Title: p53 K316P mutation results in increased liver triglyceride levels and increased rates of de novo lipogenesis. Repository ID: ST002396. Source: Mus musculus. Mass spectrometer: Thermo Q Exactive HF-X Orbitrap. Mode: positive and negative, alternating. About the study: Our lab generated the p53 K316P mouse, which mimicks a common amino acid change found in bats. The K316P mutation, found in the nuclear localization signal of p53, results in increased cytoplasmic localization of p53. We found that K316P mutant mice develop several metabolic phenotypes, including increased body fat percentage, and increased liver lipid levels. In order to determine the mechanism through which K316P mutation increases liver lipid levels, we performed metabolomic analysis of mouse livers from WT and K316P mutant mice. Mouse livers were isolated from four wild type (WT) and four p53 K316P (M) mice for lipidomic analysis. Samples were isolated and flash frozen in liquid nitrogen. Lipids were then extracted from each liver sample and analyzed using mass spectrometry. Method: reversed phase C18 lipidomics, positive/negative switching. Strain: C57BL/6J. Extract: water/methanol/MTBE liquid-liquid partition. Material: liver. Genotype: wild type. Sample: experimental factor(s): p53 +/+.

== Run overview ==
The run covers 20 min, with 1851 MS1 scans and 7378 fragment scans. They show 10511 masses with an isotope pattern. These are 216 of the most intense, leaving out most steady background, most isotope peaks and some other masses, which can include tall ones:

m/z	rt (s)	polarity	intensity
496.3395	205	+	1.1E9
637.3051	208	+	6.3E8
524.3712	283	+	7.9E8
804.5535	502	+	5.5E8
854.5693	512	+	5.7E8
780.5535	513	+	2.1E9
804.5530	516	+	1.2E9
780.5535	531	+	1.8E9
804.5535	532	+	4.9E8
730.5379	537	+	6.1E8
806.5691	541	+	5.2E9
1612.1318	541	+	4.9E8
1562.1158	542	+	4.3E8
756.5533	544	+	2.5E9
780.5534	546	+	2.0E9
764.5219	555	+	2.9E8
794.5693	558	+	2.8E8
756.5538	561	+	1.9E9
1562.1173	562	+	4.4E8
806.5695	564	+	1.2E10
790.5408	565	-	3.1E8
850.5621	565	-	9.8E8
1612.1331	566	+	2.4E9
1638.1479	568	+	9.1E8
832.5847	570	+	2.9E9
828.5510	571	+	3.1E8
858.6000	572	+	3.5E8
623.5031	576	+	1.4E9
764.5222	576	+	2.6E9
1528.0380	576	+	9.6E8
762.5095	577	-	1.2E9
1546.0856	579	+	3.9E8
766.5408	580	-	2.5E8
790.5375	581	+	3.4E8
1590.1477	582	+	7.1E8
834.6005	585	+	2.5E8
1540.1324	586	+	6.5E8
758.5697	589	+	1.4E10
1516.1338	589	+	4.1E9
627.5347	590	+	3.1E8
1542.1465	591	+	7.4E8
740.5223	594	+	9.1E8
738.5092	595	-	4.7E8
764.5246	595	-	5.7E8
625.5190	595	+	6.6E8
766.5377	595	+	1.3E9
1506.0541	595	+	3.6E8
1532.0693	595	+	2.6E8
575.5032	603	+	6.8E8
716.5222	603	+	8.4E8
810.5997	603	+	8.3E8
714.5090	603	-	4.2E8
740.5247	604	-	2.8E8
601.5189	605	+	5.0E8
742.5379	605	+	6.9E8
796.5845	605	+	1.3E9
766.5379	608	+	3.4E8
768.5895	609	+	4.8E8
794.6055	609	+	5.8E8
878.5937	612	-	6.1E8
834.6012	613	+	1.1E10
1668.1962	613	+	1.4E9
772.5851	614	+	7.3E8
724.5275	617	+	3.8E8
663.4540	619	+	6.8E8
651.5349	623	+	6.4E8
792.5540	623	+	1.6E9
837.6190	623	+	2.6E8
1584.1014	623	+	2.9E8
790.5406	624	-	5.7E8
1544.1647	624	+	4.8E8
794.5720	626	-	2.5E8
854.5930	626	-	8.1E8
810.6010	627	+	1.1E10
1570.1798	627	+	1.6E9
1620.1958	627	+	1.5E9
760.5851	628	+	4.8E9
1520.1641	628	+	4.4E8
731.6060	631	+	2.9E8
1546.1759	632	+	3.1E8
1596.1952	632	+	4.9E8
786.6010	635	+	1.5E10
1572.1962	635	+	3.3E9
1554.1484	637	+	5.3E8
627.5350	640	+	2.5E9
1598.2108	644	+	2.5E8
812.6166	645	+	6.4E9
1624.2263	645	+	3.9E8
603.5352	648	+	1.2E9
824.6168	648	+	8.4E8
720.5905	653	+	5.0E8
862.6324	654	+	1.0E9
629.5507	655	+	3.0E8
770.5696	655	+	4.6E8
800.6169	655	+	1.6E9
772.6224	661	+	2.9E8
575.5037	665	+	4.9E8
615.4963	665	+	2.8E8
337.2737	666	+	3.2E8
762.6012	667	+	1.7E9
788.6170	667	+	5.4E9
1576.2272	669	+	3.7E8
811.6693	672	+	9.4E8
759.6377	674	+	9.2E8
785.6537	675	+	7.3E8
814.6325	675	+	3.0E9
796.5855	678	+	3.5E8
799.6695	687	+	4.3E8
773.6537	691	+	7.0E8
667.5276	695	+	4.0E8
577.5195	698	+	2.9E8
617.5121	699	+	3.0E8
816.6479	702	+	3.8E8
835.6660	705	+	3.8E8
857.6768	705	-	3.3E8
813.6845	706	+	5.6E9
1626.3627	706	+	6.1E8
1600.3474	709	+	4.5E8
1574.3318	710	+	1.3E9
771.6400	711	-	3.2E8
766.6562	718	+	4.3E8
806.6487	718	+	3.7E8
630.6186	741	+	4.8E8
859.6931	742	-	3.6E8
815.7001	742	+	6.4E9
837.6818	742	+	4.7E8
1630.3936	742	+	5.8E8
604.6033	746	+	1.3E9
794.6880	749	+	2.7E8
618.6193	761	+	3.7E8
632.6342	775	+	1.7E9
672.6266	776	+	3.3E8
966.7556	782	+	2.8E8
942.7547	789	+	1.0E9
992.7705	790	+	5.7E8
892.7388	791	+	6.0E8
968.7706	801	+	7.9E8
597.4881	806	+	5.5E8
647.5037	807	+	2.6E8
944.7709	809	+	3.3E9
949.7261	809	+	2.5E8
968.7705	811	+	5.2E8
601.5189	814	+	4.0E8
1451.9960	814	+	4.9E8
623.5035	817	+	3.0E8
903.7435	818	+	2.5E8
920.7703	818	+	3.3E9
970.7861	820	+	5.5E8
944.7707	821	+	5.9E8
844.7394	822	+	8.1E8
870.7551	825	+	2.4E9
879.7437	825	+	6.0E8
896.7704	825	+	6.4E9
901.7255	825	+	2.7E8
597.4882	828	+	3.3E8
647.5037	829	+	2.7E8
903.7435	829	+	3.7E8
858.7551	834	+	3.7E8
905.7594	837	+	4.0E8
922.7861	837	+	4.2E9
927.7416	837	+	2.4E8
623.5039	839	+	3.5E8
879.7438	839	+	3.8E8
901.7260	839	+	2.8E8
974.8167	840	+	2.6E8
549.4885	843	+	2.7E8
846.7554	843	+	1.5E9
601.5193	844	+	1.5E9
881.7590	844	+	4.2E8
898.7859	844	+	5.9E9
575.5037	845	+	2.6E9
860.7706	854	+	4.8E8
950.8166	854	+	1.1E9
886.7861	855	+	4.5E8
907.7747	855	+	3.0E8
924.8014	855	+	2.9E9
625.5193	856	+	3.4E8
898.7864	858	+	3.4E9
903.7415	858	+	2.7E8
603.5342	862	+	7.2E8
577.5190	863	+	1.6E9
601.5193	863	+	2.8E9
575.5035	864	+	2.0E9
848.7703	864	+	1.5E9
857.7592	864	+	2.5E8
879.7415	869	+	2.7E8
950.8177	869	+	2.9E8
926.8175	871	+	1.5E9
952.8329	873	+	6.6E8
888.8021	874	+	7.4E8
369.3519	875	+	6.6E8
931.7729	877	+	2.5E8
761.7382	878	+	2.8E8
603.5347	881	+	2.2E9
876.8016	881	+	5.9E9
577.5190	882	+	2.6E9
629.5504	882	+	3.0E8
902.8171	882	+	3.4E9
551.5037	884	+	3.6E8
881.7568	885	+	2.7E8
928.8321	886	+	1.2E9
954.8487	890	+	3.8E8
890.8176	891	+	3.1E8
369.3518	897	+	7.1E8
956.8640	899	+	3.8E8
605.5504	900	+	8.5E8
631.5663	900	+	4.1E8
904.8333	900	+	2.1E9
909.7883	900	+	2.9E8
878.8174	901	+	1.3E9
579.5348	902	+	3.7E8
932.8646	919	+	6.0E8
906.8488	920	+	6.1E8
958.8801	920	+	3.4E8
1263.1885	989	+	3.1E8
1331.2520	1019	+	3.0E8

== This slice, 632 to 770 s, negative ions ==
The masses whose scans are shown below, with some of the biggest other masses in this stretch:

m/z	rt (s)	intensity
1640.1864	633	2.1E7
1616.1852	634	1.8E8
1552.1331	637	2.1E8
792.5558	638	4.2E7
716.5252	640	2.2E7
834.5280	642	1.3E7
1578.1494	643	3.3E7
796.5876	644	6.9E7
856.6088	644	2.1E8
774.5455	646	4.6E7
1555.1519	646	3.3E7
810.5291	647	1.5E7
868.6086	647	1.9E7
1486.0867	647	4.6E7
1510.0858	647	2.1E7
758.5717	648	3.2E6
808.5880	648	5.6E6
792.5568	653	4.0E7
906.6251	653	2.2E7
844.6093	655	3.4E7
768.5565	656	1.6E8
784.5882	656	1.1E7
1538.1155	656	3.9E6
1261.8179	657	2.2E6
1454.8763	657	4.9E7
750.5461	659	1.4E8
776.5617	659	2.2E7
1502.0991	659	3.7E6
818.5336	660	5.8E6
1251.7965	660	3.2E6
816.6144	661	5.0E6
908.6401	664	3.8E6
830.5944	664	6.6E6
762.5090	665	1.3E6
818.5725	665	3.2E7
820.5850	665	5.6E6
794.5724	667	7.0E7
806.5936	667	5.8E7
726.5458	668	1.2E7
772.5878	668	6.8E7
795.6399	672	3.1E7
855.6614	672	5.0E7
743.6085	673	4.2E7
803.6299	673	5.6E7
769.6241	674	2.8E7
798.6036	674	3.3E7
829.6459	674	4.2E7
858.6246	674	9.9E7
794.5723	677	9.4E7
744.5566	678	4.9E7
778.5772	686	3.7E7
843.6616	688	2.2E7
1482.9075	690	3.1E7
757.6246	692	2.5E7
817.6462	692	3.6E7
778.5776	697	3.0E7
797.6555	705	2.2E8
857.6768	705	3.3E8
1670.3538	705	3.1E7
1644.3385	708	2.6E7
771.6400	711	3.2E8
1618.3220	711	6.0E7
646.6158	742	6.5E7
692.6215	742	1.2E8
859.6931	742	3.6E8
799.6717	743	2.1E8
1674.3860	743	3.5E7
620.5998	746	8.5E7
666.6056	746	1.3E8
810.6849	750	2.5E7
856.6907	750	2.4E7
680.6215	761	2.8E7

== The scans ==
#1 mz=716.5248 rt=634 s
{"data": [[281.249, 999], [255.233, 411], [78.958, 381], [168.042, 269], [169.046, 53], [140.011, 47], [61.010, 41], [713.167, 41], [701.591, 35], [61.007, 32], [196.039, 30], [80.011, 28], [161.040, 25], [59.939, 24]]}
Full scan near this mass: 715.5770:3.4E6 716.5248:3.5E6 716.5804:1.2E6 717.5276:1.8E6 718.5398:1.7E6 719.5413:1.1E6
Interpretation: Fragments are those of a phosphatidylethanolamine. Mass fits PE 16:0_18:1, C39H76NO8P, as [M-H]-.
Fragment ions: 281.249: C18H33O2- | 255.233: C16H31O2- | 168.042: C8H8O4-•

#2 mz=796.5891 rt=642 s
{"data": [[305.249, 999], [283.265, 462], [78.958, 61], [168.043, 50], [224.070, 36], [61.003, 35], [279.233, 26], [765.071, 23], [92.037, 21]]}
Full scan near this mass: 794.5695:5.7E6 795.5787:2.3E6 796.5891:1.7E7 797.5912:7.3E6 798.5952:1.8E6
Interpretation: Likely formula C45H84NO8P ([M-H]-, ion C45H83NO8P-). Likely class: Glycerophospholipids.
Fragment ions: 305.249: C20H33O2- | 283.265: C18H35O2-
Possible structures for C45H84NO8P [M-H]- (probability): CCCCCCCCC=CCC=CCC=CCCCC(=O)OC(COC(=O)CCCCCCCCCCCCCCCCC)COP(=O)(O)OCCN(C)C (0.22) | CCCCCCCCC=CCC=CCC=CCCCC(=O)OCC(COP(=O)(O)OCCN(C)C)OC(=O)CCCCCCCCCCCCCCCCC (0.06) | not listed (0.72)

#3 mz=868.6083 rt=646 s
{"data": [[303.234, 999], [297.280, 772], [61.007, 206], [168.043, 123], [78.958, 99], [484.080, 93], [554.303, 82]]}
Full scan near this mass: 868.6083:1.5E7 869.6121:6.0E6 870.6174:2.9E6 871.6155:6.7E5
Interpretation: Likely formula C47H86NO8P ([M+HCOO]-, ion C48H87NO10P-). Likely class: Glycerophospholipids.
Fragment ions: 303.234: C20H31O2- | 297.280: C19H37O2- | 168.043: C4H11NO4P-

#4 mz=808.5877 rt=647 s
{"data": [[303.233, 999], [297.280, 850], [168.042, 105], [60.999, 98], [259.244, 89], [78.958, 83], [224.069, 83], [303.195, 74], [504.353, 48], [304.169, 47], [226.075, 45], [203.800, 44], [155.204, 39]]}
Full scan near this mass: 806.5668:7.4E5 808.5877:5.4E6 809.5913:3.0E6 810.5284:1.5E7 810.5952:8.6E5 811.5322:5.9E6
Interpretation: The ion is C46H83NO8P-. Another ion of the same compound would help confirm this.
Fragment ions: 304.169: C14H27NO4P- | 303.233: C20H31O2- | 297.280: C19H37O2- | 259.244: C19H31-

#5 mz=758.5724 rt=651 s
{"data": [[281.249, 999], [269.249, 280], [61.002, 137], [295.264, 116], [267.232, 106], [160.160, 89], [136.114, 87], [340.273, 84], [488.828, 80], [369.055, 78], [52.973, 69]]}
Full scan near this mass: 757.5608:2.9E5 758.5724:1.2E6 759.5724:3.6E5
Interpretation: Likely formula C42H82NO8P ([M-H]-, ion C42H81NO8P-). Likely class: Glycerophospholipids.
Fragment ions: 295.264: C19H35O2- | 281.249: C18H33O2- | 269.249: C17H33O2- | 136.114: C9H14N-

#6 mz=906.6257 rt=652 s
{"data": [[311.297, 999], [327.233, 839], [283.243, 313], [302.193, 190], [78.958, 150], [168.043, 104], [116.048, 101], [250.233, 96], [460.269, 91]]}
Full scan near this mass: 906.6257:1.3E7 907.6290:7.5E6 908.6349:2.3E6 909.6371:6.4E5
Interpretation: Likely formula C50H88NO8P ([M+HCOO]-, ion C51H89NO10P-). Likely class: Glycerophospholipids.
Fragment ions: 460.269: C19H43NO9P- | 311.297: C20H39O2- | 302.193: C22H24N- | 283.243: C21H31- | 168.043: C4H11NO4P-

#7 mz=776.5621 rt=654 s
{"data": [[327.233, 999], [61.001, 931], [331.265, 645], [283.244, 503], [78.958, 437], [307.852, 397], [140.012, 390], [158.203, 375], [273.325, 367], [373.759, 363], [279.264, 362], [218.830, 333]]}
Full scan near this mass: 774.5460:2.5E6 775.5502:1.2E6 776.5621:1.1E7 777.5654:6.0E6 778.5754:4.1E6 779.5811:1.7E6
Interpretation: The ion is C45H79NO7P-. A better scan would help confirm this. Some main peaks are unassigned, so the spectrum may be mixed.

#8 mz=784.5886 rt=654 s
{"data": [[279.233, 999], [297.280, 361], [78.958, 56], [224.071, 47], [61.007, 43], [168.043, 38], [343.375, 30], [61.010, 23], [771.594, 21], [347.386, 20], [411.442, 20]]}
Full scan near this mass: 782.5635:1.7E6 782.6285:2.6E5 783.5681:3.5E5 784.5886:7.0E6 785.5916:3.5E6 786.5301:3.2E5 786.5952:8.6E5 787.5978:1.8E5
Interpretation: Likely formula C44H84NO8P ([M-H]-, ion C44H83NO8P-).
Fragment ions: 297.280: C19H37O2- | 279.233: C18H31O2- | 224.071: C7H15NO5P-

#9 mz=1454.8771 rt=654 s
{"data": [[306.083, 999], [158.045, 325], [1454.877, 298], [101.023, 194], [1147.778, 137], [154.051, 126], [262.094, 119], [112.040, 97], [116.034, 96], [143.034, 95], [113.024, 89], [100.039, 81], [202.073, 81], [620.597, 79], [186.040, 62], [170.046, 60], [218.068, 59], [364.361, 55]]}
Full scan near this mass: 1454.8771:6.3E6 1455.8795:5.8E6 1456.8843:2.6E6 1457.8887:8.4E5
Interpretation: [M-H]- of C71H129N3O27; a weak lead is CCCCCCCCCCCCCC=CC(O)C(COC1OC(CO)C(OC2OC(CO)C(OC3OC(CO)C(O)C(O)C3NC(C)=O)C(OC3(C(=O)O)CC(O)C(NC(=O)CO)C(C(O)C(O)CO)O3)C2O)C(O)C1O)NC(=O)CCCCCCCCCCCCCCCCCCCCC or something close to it. Likely class: Sphingolipids.
Fragment ions: 1454.877: C71H128N3O27- precursor | 364.361: C24H46NO- | 306.083: C11H16NO9- | 262.094: C10H16NO7- | 218.068: C8H12NO6- | 202.073: C8H12NO5- | 170.046: C7H8NO4- | 154.051: C7H8NO3-
Possible structures for C71H129N3O27 [M-H]- (probability): CCCCCCCCCCCCCC=CC(O)C(COC1OC(CO)C(OC2OC(CO)C(OC3OC(CO)C(O)C(O)C3NC(C)=O)C(OC3(C(=O)O)CC(O)C(NC(=O)CO)C(C(O)C(O)CO)O3)C2O)C(O)C1O)NC(=O)CCCCCCCCCCCCCCCCCCCCC (0.16) | not listed (0.84)

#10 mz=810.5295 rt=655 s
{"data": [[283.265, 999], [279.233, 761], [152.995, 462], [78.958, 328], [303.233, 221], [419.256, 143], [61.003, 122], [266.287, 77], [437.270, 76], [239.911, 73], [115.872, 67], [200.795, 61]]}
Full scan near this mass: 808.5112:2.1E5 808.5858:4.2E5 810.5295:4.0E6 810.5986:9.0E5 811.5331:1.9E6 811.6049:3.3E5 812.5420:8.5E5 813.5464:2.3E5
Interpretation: The ion is C44H77NO10P-. Likely class: Glycerophospholipids.
Fragment ions: 303.233: C20H31O2- | 283.265: C18H35O2- | 279.233: C18H31O2- | 266.287: C18H36N-

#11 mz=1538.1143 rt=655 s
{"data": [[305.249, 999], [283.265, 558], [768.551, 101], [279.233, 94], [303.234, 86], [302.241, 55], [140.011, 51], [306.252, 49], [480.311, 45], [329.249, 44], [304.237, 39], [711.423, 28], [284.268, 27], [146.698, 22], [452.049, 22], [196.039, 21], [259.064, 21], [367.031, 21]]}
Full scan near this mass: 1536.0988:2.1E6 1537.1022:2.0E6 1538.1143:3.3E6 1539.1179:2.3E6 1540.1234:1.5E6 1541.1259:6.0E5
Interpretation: Lipid PE 38:3 (C43H80NO8P, [2M-H]-); chains and positions are not fixed. Another ion of the same compound would help confirm this.
Fragment ions: 480.311: C23H47NO7P- | 305.249: C20H33O2- | 303.234: C20H31O2- | 283.265: C18H35O2-

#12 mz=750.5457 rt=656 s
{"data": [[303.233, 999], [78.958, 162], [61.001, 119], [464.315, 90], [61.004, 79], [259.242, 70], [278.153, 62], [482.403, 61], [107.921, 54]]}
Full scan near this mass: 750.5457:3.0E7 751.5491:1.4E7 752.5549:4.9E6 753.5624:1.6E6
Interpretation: Likely formula C43H78NO7P ([M-H]-, ion C43H77NO7P-). Likely class: Glycerophospholipids.
Fragment ions: 482.403: C32H52NO2- | 464.315: C23H47NO6P- | 303.233: C20H31O2- | 278.153: C12H25NO4P-

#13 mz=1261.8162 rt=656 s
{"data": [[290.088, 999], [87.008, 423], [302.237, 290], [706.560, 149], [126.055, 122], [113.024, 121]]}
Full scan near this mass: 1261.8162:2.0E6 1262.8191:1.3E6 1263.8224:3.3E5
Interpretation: Likely formula C65H118N2O21 ([M-H]-, ion C65H117N2O21-). Likely class: Sphingolipids. A better scan would help confirm this.
Fragment ions: 302.237: C19H30N2O-• | 290.088: C11H16NO8-
Possible structures for C65H118N2O21 [M-H]- (probability): GM3 d18:1/24:1, CCCCCCCCC=CCCCCCCCCCCCCCC(=O)NC(COC1OC(CO)C(OC2OC(CO)C(O)C(OC3(C(=O)O)CC(O)C(NC(C)=O)C(C(O)C(O)CO)O3)C2O)C(O)C1O)C(O)C=CCCCCCCCCCCCCC (0.44) | GM3 d20:1/22:1, CCCCCCCCC=CCCCCCCCCCCCC(=O)NC(COC1OC(CO)C(OC2OC(CO)C(O)C(OC3(C(=O)O)CC(O)C(NC(C)=O)C(C(O)C(O)CO)O3)C2O)C(O)C1O)C(O)C=CCCCCCCCCCCCCCCC (0.06) | GM3 d20:0/22:2, CCCCCC=CCC=CCCCCCCCCCCCC(=O)NC(COC1OC(CO)C(OC2OC(CO)C(O)C(OC3(C(=O)O)CC(O)C(NC(C)=O)C(C(O)C(O)CO)O3)C2O)C(O)C1O)C(O)CCCCCCCCCCCCCCCCC (0.03) | not listed (0.47)

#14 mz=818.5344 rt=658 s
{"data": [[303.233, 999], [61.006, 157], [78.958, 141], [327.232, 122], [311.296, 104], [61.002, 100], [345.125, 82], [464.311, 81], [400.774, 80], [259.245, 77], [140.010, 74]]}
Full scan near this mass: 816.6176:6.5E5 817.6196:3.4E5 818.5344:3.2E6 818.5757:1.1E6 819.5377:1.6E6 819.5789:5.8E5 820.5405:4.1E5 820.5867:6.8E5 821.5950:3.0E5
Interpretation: Comes out with scan 12, and the two masses fit one molecule, C43H78NO7P, as [M-H]- there and [M-H+HCOONa]- here. Probably PE O-38:5, C43H78NO7P, as [M-H+HCOONa]-. Another ion of the same compound would help confirm this.
Fragment ions: 345.125: C17H23NaO4P- | 311.296: C20H39O2- | 303.233: C20H31O2-

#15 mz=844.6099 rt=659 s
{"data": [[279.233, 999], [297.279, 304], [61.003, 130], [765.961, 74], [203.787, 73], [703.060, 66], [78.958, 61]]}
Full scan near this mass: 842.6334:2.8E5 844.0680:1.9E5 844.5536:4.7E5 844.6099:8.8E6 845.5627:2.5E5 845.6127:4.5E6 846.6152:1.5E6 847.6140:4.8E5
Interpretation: Tentatively the lipid PC 36:2 (C44H84NO8P, [M+CH3COO]-). Another ion of the same compound would help confirm this.
Fragment ions: 279.233: C18H31O2-

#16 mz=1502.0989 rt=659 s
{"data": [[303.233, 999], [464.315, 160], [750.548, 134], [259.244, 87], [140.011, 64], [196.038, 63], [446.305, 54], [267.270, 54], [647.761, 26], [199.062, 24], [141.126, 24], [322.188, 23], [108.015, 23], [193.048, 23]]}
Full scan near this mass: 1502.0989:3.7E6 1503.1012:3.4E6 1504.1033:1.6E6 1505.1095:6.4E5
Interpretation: Elutes with scan 14, and the two masses fit one molecule, C43H78NO7P, as [M-H+HCOONa]- there and [2M-H]- here. Lipid PE O-38:5 (C43H78NO7P, [2M-H]-); chains and positions are not fixed. Another ion of the same compound would help confirm this.
Fragment ions: 464.315: C23H47NO6P- | 446.305: C23H45NO5P- | 303.233: C20H31O2- | 267.270: C18H35O- | 259.244: C19H31- | 196.038: C5H11NO5P-

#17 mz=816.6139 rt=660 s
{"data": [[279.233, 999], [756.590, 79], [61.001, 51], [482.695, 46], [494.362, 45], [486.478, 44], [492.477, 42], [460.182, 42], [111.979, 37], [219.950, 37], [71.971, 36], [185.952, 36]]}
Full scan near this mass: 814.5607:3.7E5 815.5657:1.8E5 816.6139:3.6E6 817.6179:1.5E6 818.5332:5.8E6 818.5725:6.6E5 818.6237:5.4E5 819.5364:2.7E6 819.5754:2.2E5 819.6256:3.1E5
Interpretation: Tentatively the lipid PC O-36:2 (C44H86NO7P, [M+HCOO]-). A better scan would help confirm this.
Fragment ions: 494.362: C25H53NO6P- | 279.233: C18H31O2-

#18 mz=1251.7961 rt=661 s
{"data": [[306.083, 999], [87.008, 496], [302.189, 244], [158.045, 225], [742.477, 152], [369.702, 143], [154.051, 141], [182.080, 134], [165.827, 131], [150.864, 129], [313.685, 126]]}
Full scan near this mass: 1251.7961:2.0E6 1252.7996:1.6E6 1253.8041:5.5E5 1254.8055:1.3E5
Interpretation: Likely formula C63H116N2O22 ([M-H]-, ion C63H115N2O22-).
Fragment ions: 742.477: C39H68NO12- | 306.083: C11H16NO9- | 302.189: C19H26O3-• | 154.051: C7H8NO3-

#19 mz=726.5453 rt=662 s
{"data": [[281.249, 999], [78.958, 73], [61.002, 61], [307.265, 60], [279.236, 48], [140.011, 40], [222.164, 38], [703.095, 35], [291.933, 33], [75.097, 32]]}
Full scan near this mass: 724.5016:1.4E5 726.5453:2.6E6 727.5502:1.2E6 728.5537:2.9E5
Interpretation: Lipid PE O-36:3 (C41H78NO7P, [M-H]-); chains and positions are not fixed.
Fragment ions: 307.265: C20H35O2- | 281.249: C18H33O2-

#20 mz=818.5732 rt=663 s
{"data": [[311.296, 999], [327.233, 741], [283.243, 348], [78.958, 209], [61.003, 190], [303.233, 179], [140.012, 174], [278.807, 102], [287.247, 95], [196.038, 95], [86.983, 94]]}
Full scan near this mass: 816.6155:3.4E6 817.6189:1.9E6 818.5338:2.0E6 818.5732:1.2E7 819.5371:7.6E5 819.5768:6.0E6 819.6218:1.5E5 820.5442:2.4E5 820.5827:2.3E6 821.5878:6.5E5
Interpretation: Lipid: PE 20:0_22:6 (C47H82NO8P, [M-H]-).
Fragment ions: 311.296: C20H39O2- | 303.233: C20H31O2- | 283.243: C21H31- | 140.012: C2H7NO4P-

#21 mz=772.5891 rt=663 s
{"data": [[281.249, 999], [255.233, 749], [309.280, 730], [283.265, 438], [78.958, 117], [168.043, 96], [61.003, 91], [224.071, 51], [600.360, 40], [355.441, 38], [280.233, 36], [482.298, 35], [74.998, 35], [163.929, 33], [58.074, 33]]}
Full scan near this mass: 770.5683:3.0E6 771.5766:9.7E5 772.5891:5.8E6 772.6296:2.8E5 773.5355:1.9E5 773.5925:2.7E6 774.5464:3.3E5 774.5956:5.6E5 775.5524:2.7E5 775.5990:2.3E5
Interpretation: Likely formula C43H84NO8P ([M-H]-, ion C43H83NO8P-). Likely class: Glycerophospholipids.
Fragment ions: 309.280: C20H37O2- | 283.265: C18H35O2- | 281.249: C18H33O2- | 255.233: C16H31O2- | 224.071: C7H15NO5P- | 168.043: C4H11NO4P-

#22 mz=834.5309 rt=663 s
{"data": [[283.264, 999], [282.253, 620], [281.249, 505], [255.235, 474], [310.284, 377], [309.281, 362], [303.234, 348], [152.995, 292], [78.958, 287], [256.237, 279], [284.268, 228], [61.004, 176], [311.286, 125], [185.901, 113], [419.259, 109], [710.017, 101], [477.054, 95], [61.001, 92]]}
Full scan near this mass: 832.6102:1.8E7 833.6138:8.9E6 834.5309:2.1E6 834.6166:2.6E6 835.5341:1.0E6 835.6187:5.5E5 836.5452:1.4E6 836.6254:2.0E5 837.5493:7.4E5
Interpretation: Ion formula probably C46H77NO10P-. The spectrum may be mixed.

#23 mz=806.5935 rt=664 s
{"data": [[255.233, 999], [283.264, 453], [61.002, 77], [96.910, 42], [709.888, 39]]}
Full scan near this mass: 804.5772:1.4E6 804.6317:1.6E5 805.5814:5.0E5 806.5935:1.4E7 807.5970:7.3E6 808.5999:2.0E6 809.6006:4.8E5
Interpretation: Ion formula probably C43H85NO10P-. Likely class: Glycerophospholipids.
Fragment ions: 283.264: C18H35O2- | 255.233: C16H31O2-

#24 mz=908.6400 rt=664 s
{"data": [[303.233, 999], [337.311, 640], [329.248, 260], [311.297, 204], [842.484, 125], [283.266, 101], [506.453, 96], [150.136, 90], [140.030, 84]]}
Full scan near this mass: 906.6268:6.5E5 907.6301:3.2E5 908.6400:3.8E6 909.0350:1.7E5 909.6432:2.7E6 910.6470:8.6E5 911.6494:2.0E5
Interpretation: Likely formula C50H90NO8P ([M+HCOO]-, ion C51H91NO10P-). Likely class: Glycerophospholipids.
Fragment ions: 337.311: C22H41O2- | 311.297: C20H39O2- | 303.233: C20H31O2- | 283.266: C18H35O2-

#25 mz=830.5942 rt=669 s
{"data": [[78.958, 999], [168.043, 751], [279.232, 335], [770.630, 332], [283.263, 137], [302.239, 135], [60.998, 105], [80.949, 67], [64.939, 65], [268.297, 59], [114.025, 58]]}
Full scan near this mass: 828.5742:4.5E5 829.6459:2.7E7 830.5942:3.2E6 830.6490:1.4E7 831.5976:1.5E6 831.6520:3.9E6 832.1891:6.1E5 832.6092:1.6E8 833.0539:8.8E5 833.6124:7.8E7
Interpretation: The ion is C45H85NO10P-. A better scan would help confirm this. The spectrum may be mixed.

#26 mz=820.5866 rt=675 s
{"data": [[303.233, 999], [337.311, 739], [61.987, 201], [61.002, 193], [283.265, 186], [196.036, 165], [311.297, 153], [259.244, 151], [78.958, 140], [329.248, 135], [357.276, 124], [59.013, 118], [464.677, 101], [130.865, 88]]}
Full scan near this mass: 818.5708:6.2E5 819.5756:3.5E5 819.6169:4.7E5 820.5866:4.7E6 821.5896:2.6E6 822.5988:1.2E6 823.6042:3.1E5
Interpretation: The ion is C47H83NO8P-. A better scan would help confirm this.

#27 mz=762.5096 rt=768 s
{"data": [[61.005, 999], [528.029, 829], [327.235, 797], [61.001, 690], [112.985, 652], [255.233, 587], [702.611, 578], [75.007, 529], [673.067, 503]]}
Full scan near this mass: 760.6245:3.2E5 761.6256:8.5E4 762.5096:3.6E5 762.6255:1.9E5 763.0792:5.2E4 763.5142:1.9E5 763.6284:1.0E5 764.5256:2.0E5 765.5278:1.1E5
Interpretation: Ion formula probably C43H73NO8P-. Some main peaks are unassigned, so the spectrum may be mixed.

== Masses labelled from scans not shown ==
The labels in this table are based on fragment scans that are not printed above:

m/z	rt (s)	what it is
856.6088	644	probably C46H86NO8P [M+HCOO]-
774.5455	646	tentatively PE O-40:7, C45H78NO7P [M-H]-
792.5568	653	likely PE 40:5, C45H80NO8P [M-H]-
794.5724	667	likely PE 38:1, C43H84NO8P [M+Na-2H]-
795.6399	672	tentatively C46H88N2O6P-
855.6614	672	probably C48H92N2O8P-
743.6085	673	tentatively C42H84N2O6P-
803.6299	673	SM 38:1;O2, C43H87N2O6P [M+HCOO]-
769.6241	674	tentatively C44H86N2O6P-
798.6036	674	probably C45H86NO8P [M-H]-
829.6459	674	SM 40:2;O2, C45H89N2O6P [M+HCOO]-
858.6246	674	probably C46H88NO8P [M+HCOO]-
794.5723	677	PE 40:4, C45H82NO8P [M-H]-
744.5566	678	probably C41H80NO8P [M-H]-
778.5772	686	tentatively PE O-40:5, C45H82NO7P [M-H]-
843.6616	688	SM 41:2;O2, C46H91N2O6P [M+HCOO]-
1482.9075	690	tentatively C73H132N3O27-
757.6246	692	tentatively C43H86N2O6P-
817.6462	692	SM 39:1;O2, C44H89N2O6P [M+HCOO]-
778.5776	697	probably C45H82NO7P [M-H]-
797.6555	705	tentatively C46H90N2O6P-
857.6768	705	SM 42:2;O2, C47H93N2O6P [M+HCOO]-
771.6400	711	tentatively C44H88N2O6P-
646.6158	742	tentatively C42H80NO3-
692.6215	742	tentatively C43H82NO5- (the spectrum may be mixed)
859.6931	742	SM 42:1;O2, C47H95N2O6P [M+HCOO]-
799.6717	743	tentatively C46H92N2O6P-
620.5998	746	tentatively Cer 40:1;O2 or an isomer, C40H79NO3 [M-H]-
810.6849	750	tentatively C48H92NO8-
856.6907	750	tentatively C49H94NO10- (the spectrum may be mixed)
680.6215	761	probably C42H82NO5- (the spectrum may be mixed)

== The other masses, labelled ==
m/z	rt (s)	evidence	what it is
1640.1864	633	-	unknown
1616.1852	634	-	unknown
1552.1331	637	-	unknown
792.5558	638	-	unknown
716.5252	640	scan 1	PE 16:0_18:1, C39H76NO8P [M-H]-
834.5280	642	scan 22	tentatively C46H77NO10P- (the spectrum may be mixed)
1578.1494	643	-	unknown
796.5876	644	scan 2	probably C45H84NO8P [M-H]-
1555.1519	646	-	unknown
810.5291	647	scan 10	C44H77NO10P-
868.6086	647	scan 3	probably C47H86NO8P [M+HCOO]-
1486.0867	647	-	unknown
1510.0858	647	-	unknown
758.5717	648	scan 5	probably C42H82NO8P [M-H]-
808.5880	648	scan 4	probably C46H83NO8P-
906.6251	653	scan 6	probably C50H88NO8P [M+HCOO]-
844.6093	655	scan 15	tentatively PC 36:2, C44H84NO8P [M+CH3COO]-
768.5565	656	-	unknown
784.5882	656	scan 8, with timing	probably [M-H]- of the molecule that gives 844.6093 (tentatively PC 36:2)
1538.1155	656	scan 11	likely PE 38:3, C43H80NO8P [2M-H]-
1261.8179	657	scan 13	probably C65H118N2O21 [M-H]-
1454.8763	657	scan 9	tentatively CCCCCCCCCCCCCC=CC(O)C(COC1OC(CO)C(OC2OC(CO)C(OC3OC(CO)C(O)C(O)C3NC(C)=O)C(OC3(C(=O)O)CC(O)C(NC(=O)CO)C(C(O)C(O)CO)O3)C2O)C(O)C1O)NC(=O)CCCCCCCCCCCCCCCCCCCCC or an isomer, C71H129N3O27 [M-H]-
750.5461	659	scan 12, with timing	probably [M-H]- of the molecule that gives 818.5336 (likely PE O-38:5)
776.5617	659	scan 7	probably C45H79NO7P- (the spectrum may be mixed)
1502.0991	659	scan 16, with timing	probably [2M-H]- of the molecule that gives 818.5336 (likely PE O-38:5)
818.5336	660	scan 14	likely PE O-38:5, C43H78NO7P [M-H+HCOONa]-
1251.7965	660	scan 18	probably C63H116N2O22 [M-H]-
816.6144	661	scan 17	tentatively PC O-36:2, C44H86NO7P [M+HCOO]-
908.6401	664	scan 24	probably C50H90NO8P [M+HCOO]-
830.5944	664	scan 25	probably C45H85NO10P- (the spectrum may be mixed)
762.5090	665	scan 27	tentatively C43H73NO8P- (the spectrum may be mixed)
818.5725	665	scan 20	PE 20:0_22:6, C47H82NO8P [M-H]-
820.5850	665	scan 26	probably C47H83NO8P-
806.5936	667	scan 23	tentatively C43H85NO10P-
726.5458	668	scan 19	PE O-36:3, C41H78NO7P [M-H]-
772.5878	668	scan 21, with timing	probably [M-H]- of the molecule that gives 794.5724 (likely PE 38:1)
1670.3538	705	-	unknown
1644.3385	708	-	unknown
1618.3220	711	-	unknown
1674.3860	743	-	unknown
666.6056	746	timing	probably [M+HCOO]- of the molecule that gives 620.5998 (tentatively Cer 40:1;O2 or an isomer)

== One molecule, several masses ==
- At 655 s, 2 masses probably come from one molecule, tentatively PC 36:2 (C44H84NO8P): 844.6093 [M+CH3COO]- and 784.5882 [M-H]-.
- At 660 s, 3 masses probably come from one molecule, likely PE O-38:5 (C43H78NO7P): 818.5336 [M-H+HCOONa]-, 750.5461 [M-H]- and 1502.0991 [2M-H]-.
- At 667 s, 2 masses probably come from one molecule, likely PE 38:1 (C43H84NO8P): 794.5724 [M+Na-2H]- and 772.5878 [M-H]-.
- At 746 s, 2 masses probably come from one molecule, tentatively Cer 40:1;O2 or an isomer (C40H79NO3): 620.5998 [M-H]- and 666.6056 [M+HCOO]-.